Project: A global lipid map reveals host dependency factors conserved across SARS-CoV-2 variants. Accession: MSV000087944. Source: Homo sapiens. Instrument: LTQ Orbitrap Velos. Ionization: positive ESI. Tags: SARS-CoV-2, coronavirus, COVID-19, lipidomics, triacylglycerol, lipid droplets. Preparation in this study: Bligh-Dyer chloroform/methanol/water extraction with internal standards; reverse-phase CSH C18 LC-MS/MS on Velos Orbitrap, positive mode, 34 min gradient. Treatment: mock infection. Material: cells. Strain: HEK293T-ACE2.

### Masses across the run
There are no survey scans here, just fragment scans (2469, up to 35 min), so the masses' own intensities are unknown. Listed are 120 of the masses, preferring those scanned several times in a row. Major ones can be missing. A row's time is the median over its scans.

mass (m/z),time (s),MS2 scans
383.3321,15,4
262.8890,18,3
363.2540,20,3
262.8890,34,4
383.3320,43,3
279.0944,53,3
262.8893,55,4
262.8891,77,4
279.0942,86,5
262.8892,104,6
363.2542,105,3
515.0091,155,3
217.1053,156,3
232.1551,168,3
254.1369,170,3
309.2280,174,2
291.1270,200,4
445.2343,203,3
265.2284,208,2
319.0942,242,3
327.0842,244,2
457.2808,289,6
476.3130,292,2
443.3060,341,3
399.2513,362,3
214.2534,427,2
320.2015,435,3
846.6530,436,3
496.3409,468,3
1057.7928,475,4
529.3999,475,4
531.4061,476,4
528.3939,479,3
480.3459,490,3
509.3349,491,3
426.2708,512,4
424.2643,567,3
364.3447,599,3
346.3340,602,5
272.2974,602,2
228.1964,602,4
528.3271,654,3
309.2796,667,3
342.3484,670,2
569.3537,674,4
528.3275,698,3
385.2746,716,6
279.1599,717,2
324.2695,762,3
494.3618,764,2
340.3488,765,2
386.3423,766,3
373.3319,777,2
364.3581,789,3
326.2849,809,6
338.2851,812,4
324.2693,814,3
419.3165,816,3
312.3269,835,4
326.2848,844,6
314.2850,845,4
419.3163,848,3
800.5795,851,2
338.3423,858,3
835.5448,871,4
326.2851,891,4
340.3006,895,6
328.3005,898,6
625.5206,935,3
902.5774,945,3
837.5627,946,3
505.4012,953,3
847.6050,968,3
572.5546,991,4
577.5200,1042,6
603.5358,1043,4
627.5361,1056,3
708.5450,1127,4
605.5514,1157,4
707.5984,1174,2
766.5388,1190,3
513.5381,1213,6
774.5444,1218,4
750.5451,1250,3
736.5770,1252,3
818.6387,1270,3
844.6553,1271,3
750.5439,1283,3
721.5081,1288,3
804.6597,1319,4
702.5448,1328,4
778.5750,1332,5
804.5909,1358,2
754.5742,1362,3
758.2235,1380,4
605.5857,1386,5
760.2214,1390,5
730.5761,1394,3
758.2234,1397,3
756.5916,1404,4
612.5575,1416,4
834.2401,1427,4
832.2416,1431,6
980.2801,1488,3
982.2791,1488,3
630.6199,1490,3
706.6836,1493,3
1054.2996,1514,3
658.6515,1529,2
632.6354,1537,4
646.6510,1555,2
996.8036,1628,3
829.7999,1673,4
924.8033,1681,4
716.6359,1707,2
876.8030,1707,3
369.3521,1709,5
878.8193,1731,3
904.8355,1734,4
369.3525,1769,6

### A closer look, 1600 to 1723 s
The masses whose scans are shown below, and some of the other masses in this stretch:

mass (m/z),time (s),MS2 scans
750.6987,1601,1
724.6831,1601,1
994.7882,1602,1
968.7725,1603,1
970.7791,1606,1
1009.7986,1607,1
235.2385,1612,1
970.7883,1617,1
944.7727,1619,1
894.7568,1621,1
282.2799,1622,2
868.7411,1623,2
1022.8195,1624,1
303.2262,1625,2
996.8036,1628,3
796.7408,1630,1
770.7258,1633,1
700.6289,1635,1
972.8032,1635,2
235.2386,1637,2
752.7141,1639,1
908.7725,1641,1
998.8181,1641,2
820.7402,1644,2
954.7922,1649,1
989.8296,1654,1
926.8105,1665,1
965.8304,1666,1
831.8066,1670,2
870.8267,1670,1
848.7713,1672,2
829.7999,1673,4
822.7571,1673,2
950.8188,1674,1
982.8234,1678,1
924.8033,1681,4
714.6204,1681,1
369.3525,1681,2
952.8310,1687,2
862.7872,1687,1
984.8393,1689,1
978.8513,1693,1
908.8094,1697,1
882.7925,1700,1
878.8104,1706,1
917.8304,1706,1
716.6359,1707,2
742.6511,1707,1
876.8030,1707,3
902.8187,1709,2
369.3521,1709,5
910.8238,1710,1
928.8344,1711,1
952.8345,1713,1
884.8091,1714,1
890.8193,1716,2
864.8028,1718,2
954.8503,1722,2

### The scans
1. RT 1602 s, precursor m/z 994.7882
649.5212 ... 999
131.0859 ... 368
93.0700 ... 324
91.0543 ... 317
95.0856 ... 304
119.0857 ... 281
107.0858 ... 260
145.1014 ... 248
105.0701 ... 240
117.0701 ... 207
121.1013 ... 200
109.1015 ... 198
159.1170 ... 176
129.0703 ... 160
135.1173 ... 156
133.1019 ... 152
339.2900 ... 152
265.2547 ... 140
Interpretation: Tentative composition C65H104NO6+.
Fragment ions:
- m/z 91.0543 C7H7+
- m/z 93.0700 C7H9+
- m/z 95.0856 C7H11+
- m/z 105.0701 C8H9+
- m/z 107.0858 C8H11+
- m/z 109.1015 C8H13+
- m/z 117.0701 C9H9+
- m/z 119.0857 C9H11+
- m/z 121.1013 C9H13+
- m/z 129.0703 C10H9+
- m/z 131.0859 C10H11+
- m/z 133.1019 C10H13+
- m/z 135.1173 C10H15+
- m/z 145.1014 C11H13+
- m/z 159.1170 C12H15+
- m/z 339.2900 C21H39O3+
- m/z 649.5212 C43H69O4+

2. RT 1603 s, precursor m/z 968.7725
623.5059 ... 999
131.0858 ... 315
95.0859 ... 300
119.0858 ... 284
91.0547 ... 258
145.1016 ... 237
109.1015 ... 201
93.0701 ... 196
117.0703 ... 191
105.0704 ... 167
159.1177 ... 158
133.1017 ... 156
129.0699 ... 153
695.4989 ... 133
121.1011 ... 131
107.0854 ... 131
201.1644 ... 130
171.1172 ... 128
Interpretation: Lipid TG 60:12 (C63H98O6, [M+NH4]+), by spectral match.
Fragment ions:
- m/z 91.0547 C7H7+
- m/z 93.0701 C7H9+
- m/z 95.0859 C7H11+
- m/z 105.0704 C8H9+
- m/z 107.0854 C8H11+
- m/z 109.1015 C8H13+
- m/z 117.0703 C9H9+
- m/z 119.0858 C9H11+
- m/z 121.1011 C9H13+
- m/z 129.0699 C10H9+
- m/z 131.0858 C10H11+
- m/z 133.1017 C10H13+
- m/z 145.1016 C11H13+
- m/z 159.1177 C12H15+
- m/z 171.1172 C13H15+
- m/z 201.1644 C15H21+
- m/z 623.5059 C41H67O4+

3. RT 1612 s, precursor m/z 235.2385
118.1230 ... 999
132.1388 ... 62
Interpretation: Tentative composition C12H31N2O2+.
Fragment ions:
- m/z 118.1230 C6H16NO+
- m/z 132.1388 C7H18NO+

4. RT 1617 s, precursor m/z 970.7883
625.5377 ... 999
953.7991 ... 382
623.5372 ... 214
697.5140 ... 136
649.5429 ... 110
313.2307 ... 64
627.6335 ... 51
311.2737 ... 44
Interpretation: Tentative composition C63H104NO6+.
Fragment ions:
- m/z 311.2737 C23H35+
- m/z 625.5377 C45H69O+
- m/z 649.5429 C40H73O6+

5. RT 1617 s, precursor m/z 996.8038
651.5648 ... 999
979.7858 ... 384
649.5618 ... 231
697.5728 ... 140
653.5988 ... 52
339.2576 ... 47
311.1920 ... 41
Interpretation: Tentative composition C65H106NO6+.

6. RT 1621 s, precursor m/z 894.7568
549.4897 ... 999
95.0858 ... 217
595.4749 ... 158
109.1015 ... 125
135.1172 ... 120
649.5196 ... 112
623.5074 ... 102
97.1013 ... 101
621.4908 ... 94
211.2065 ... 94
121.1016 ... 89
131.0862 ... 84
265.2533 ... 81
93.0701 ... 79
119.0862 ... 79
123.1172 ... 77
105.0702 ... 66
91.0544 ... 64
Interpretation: triacylglycerol; TG 54:7; C57H96O6; [M+NH4]+.
Fragment ions:
- m/z 91.0544 C7H7+
- m/z 93.0701 C7H9+
- m/z 95.0858 C7H11+
- m/z 97.1013 C7H13+
- m/z 105.0702 C8H9+
- m/z 109.1015 C8H13+
- m/z 119.0862 C9H11+
- m/z 121.1016 C9H13+
- m/z 123.1172 C9H15+
- m/z 131.0862 C10H11+
- m/z 135.1172 C10H15+
- m/z 211.2065 C14H27O+
- m/z 265.2533 C18H33O+
- m/z 549.4897 C35H65O4+
- m/z 595.4749 C39H63O4+
- m/z 621.4908 C41H65O4+
- m/z 649.5196 C43H69O4+

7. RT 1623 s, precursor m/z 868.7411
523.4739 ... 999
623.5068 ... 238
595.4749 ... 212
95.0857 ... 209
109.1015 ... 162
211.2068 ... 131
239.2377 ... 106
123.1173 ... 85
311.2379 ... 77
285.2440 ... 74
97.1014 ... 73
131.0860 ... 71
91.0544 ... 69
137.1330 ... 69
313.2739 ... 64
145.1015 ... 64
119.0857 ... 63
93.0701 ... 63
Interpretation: triacylglycerol; TG 52:6; C55H94O6; [M+NH4]+.
Fragment ions:
- m/z 91.0544 C7H7+
- m/z 93.0701 C7H9+
- m/z 95.0857 C7H11+
- m/z 97.1014 C7H13+
- m/z 109.1015 C8H13+
- m/z 119.0857 C9H11+
- m/z 123.1173 C9H15+
- m/z 131.0860 C10H11+
- m/z 137.1330 C10H17+
- m/z 145.1015 C11H13+
- m/z 211.2068 C14H27O+
- m/z 239.2377 C16H31O+
- m/z 285.2440 C17H33O3+
- m/z 311.2379 C22H31O+
- m/z 313.2739 C19H37O3+
- m/z 523.4739 C33H63O4+
- m/z 595.4749 C39H63O4+
- m/z 623.5068 C41H67O4+

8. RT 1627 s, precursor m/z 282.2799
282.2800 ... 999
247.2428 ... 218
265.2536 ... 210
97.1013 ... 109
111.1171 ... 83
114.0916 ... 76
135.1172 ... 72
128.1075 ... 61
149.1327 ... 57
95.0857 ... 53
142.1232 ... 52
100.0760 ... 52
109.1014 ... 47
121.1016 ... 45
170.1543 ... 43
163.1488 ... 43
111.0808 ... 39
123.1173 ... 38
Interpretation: Tentatively the lipid FA 18:1 amide (C18H35NO, [M+H]+).
Fragment ions:
- m/z 95.0857 C7H11+
- m/z 97.1013 C7H13+
- m/z 100.0760 C5H10NO+
- m/z 109.1014 C8H13+
- m/z 111.0808 C7H11O+
- m/z 111.1171 C8H15+
- m/z 114.0916 C6H12NO+
- m/z 121.1016 C9H13+
- m/z 123.1173 C9H15+
- m/z 128.1075 C7H14NO+
- m/z 135.1172 C10H15+
- m/z 142.1232 C8H16NO+
- m/z 149.1327 C11H17+
- m/z 170.1543 C10H20NO+
- m/z 247.2428 C18H31+ (H2O + NH3 lost)
- m/z 265.2536 C18H33O+ (NH3 lost)
- m/z 282.2800 precursor

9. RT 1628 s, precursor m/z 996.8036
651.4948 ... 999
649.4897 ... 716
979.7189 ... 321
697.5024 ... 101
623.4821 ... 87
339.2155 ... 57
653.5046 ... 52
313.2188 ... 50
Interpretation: Tentative composition C65H106NO6+.

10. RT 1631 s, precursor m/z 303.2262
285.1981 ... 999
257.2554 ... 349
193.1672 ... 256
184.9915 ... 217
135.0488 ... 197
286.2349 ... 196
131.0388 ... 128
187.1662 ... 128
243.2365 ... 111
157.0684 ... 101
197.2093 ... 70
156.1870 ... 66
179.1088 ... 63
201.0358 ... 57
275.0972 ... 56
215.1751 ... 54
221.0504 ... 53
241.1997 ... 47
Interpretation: Tentative composition C13H32N2NaO4+. Another ion of the same compound would help confirm this. Some main peaks are unassigned, so the spectrum may be mixed.

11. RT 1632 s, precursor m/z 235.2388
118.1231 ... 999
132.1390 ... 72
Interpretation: Tentative composition C12H31N2O2+.
Fragment ions:
- m/z 118.1231 C6H16NO+
- m/z 132.1390 C7H18NO+

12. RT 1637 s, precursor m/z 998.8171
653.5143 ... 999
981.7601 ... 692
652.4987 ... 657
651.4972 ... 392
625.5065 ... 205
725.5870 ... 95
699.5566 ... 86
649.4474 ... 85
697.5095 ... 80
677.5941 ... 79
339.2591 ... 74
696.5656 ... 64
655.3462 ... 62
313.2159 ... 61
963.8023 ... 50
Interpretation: Tentative composition C65H108NO6+. This scan alone may not settle the call.

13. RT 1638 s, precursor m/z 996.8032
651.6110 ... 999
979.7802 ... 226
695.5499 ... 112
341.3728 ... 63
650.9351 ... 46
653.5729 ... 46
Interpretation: Tentative composition C65H106NO6+.
Fragment ions:
- m/z 651.6110 C45H79O2+
- m/z 653.5729 C40H77O6+
- m/z 695.5499 C44H73NO5+•
- m/z 979.7802 C65H103O6+ (NH3 lost)

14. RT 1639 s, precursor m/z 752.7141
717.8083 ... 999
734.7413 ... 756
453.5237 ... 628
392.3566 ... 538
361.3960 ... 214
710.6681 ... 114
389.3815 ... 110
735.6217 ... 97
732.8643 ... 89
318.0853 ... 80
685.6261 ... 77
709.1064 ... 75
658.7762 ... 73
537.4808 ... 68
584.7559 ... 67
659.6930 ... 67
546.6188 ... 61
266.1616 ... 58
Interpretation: Tentative composition C47H94NO5+. Some main peaks are unassigned, so the spectrum may be mixed.

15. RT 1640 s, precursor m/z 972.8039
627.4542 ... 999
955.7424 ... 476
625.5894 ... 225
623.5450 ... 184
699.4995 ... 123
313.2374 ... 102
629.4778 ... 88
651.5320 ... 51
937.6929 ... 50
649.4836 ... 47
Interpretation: Tentative composition C63H106NO6+.

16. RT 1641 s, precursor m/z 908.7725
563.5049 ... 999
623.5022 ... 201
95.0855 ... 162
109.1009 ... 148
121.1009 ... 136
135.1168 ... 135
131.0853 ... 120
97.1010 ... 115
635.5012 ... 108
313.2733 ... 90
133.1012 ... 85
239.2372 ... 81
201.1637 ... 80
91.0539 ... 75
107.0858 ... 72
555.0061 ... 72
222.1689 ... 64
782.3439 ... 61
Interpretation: Lipid: TG 55:7 (C58H98O6, [M+NH4]+).
Fragment ions:
- m/z 91.0539 C7H7+
- m/z 95.0855 C7H11+
- m/z 97.1010 C7H13+
- m/z 107.0858 C8H11+
- m/z 109.1009 C8H13+
- m/z 121.1009 C9H13+
- m/z 131.0853 C10H11+
- m/z 133.1012 C10H13+
- m/z 135.1168 C10H15+
- m/z 201.1637 C15H21+
- m/z 239.2372 C16H31O+
- m/z 563.5049 C36H67O4+

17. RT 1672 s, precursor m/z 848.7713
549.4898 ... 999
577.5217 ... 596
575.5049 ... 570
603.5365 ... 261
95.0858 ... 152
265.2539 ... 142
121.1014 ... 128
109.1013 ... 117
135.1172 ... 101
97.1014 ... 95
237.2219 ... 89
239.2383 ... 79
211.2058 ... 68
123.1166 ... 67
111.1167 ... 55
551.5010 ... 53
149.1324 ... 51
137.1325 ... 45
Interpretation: Level 3: TG 50:2 | C53H98O6 | [M+NH4]+.
Fragment ions:
- m/z 95.0858 C7H11+
- m/z 97.1014 C7H13+
- m/z 109.1013 C8H13+
- m/z 111.1167 C8H15+
- m/z 121.1014 C9H13+
- m/z 123.1166 C9H15+
- m/z 135.1172 C10H15+
- m/z 137.1325 C10H17+
- m/z 149.1324 C11H17+
- m/z 211.2058 C14H27O+
- m/z 237.2219 C16H29O+
- m/z 239.2383 C16H31O+
- m/z 265.2539 C18H33O+
- m/z 549.4898 C35H65O4+
- m/z 575.5049 C37H67O4+
- m/z 577.5217 C37H69O4+
- m/z 603.5365 C39H71O4+

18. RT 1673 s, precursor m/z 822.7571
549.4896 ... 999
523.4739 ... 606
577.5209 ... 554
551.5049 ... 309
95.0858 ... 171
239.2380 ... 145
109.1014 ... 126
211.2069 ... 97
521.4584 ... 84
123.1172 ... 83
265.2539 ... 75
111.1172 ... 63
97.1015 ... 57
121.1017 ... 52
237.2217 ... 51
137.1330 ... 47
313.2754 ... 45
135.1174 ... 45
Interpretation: triacylglycerol; TG 48:1; C51H96O6; [M+NH4]+.
Fragment ions:
- m/z 95.0858 C7H11+
- m/z 97.1015 C7H13+
- m/z 109.1014 C8H13+
- m/z 111.1172 C8H15+
- m/z 121.1017 C9H13+
- m/z 123.1172 C9H15+
- m/z 135.1174 C10H15+
- m/z 137.1330 C10H17+
- m/z 211.2069 C14H27O+
- m/z 237.2217 C16H29O+
- m/z 239.2380 C16H31O+
- m/z 265.2539 C18H33O+
- m/z 313.2754 C19H37O3+
- m/z 521.4584 C33H61O4+
- m/z 523.4739 C33H63O4+
- m/z 549.4896 C35H65O4+
- m/z 551.5049 C35H67O4+
- m/z 577.5209 C37H69O4+

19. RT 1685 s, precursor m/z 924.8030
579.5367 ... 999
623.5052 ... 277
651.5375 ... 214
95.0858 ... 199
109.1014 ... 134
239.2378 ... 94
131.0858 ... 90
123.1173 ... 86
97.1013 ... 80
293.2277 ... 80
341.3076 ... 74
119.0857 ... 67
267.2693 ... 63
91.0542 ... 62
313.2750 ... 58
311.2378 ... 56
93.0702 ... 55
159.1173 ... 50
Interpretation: [M+NH4]+ of TG 56:6, C59H102O6 (rule-based lipid annotation).
Fragment ions:
- m/z 91.0542 C7H7+
- m/z 93.0702 C7H9+
- m/z 95.0858 C7H11+
- m/z 97.1013 C7H13+
- m/z 109.1014 C8H13+
- m/z 119.0857 C9H11+
- m/z 123.1173 C9H15+
- m/z 131.0858 C10H11+
- m/z 159.1173 C12H15+
- m/z 239.2378 C16H31O+
- m/z 267.2693 C18H35O+
- m/z 293.2277 C22H29+
- m/z 311.2378 C22H31O+
- m/z 313.2750 C19H37O3+
- m/z 579.5367 C37H71O4+
- m/z 623.5052 C41H67O4+
- m/z 651.5375 C43H71O4+

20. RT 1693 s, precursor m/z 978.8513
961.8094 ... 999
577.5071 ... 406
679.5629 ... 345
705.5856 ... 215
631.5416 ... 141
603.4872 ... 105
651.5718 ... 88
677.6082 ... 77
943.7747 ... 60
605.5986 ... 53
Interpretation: Composition C63H112NO6+; not identified further.

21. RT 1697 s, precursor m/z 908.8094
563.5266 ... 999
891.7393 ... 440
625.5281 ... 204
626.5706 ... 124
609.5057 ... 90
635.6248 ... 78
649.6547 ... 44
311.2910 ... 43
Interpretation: Composition C59H106NO5+; not identified further.

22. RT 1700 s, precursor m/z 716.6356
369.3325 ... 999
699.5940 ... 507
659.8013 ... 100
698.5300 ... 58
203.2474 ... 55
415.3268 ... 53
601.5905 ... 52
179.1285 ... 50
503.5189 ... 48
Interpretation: Tentative composition C49H82NO2+. This scan alone may not settle the call. Some main peaks are unassigned, so the spectrum may be mixed.

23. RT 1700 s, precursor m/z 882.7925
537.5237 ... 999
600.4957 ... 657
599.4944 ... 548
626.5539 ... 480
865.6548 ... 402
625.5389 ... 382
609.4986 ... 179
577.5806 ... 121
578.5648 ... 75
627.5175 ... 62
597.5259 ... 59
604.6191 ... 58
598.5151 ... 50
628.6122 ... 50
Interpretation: Tentative composition C57H104NO5+.

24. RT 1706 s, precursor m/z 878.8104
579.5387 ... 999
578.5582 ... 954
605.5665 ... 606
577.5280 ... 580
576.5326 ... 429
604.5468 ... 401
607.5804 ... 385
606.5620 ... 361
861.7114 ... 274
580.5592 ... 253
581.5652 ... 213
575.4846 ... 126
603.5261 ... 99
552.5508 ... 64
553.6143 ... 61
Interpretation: Composition C55H106NO6+; not identified further. What was isolated is the M+2 isotope of that ion.

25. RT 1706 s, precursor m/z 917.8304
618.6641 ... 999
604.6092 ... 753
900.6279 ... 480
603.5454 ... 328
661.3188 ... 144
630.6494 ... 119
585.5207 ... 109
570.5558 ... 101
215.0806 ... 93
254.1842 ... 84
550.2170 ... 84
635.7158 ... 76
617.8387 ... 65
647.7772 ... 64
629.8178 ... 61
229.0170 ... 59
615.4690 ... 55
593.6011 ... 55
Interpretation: Tentative composition C57H109N2O6+. Another ion of the same compound would help confirm this.

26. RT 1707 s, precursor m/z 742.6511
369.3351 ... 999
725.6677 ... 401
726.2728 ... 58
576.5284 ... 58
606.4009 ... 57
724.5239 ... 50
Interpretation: Tentative composition C51H84NO2+. This scan alone may not settle the call. Some main peaks are unassigned, so the spectrum may be mixed.

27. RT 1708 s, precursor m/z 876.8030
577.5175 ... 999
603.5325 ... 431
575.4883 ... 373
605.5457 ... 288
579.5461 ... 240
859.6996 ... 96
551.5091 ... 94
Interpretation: Level 3: TG 52:2 | C55H102O6 | [M+NH4]+.

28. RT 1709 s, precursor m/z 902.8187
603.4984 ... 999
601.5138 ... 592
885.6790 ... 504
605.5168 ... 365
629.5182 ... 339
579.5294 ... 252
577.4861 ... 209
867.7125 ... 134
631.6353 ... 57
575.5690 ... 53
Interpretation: Tentative composition C57H108NO6+.

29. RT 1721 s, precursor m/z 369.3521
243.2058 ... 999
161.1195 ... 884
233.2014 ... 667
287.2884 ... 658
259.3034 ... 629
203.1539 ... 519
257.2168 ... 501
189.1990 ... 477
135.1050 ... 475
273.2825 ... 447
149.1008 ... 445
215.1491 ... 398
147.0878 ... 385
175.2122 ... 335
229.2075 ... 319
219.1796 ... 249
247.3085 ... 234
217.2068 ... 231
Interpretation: Composition C27H45+; not identified further. This scan alone may not settle the call. Some main peaks are unassigned, so the spectrum may be mixed.

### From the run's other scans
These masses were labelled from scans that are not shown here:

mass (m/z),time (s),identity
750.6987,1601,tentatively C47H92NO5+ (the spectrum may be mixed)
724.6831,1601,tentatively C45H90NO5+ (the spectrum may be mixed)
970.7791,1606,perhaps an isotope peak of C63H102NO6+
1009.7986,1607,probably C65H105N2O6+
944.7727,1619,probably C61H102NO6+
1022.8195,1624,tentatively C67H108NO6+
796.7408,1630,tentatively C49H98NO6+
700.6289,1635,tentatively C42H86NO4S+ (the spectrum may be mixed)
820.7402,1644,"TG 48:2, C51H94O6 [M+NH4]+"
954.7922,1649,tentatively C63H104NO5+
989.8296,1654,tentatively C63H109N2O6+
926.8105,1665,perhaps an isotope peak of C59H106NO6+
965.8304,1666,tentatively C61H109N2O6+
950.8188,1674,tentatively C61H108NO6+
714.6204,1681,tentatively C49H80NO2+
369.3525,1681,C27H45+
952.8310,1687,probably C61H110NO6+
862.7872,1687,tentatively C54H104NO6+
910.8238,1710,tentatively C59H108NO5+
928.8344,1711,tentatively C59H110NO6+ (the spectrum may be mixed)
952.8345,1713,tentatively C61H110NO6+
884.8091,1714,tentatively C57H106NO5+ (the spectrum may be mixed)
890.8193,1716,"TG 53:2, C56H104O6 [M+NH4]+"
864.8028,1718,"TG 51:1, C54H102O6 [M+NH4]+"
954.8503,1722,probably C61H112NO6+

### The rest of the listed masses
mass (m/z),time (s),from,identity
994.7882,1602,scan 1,tentatively C65H104NO6+
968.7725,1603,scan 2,"putatively TG 60:12, C63H98O6 [M+NH4]+"
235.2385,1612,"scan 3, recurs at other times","tentatively C12H31N2O2+ (perhaps background, or a peak's tail)"
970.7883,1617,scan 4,tentatively C63H104NO6+
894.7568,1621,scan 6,"TG 54:7, C57H96O6 [M+NH4]+"
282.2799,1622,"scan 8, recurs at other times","tentatively FA 18:1 amide, C18H35NO [M+H]+, usually a lab contaminant (perhaps background, or a peak's tail)"
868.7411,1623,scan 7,"TG 52:6, C55H94O6 [M+NH4]+"
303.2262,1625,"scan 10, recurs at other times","tentatively C13H32N2NaO4+ (the spectrum may be mixed) (perhaps background, or a peak's tail)"
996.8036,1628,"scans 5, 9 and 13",tentatively C65H106NO6+
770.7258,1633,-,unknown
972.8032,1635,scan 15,tentatively C63H106NO6+
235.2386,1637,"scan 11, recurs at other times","tentatively C12H31N2O2+ (perhaps background, or a peak's tail)"
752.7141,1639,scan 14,tentatively C47H94NO5+ (the spectrum may be mixed)
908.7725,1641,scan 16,"TG 55:7, C58H98O6 [M+NH4]+"
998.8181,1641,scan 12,tentatively C65H108NO6+
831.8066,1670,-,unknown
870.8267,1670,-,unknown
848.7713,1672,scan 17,"TG 50:2, C53H98O6 [M+NH4]+"
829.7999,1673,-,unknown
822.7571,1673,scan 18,"TG 48:1, C51H96O6 [M+NH4]+"
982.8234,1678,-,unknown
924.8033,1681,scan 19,"TG 56:6, C59H102O6 [M+NH4]+"
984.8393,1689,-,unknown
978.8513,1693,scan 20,probably C63H112NO6+
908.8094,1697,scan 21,probably C59H106NO5+
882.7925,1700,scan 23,tentatively C57H104NO5+
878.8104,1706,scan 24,perhaps an isotope peak of C55H106NO6+
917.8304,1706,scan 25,tentatively C57H109N2O6+
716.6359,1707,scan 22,tentatively C49H82NO2+ (the spectrum may be mixed)
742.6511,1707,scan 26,tentatively C51H84NO2+ (the spectrum may be mixed)
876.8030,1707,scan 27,"TG 52:2, C55H102O6 [M+NH4]+"
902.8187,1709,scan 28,tentatively C57H108NO6+
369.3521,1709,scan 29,probably C27H45+ (the spectrum may be mixed)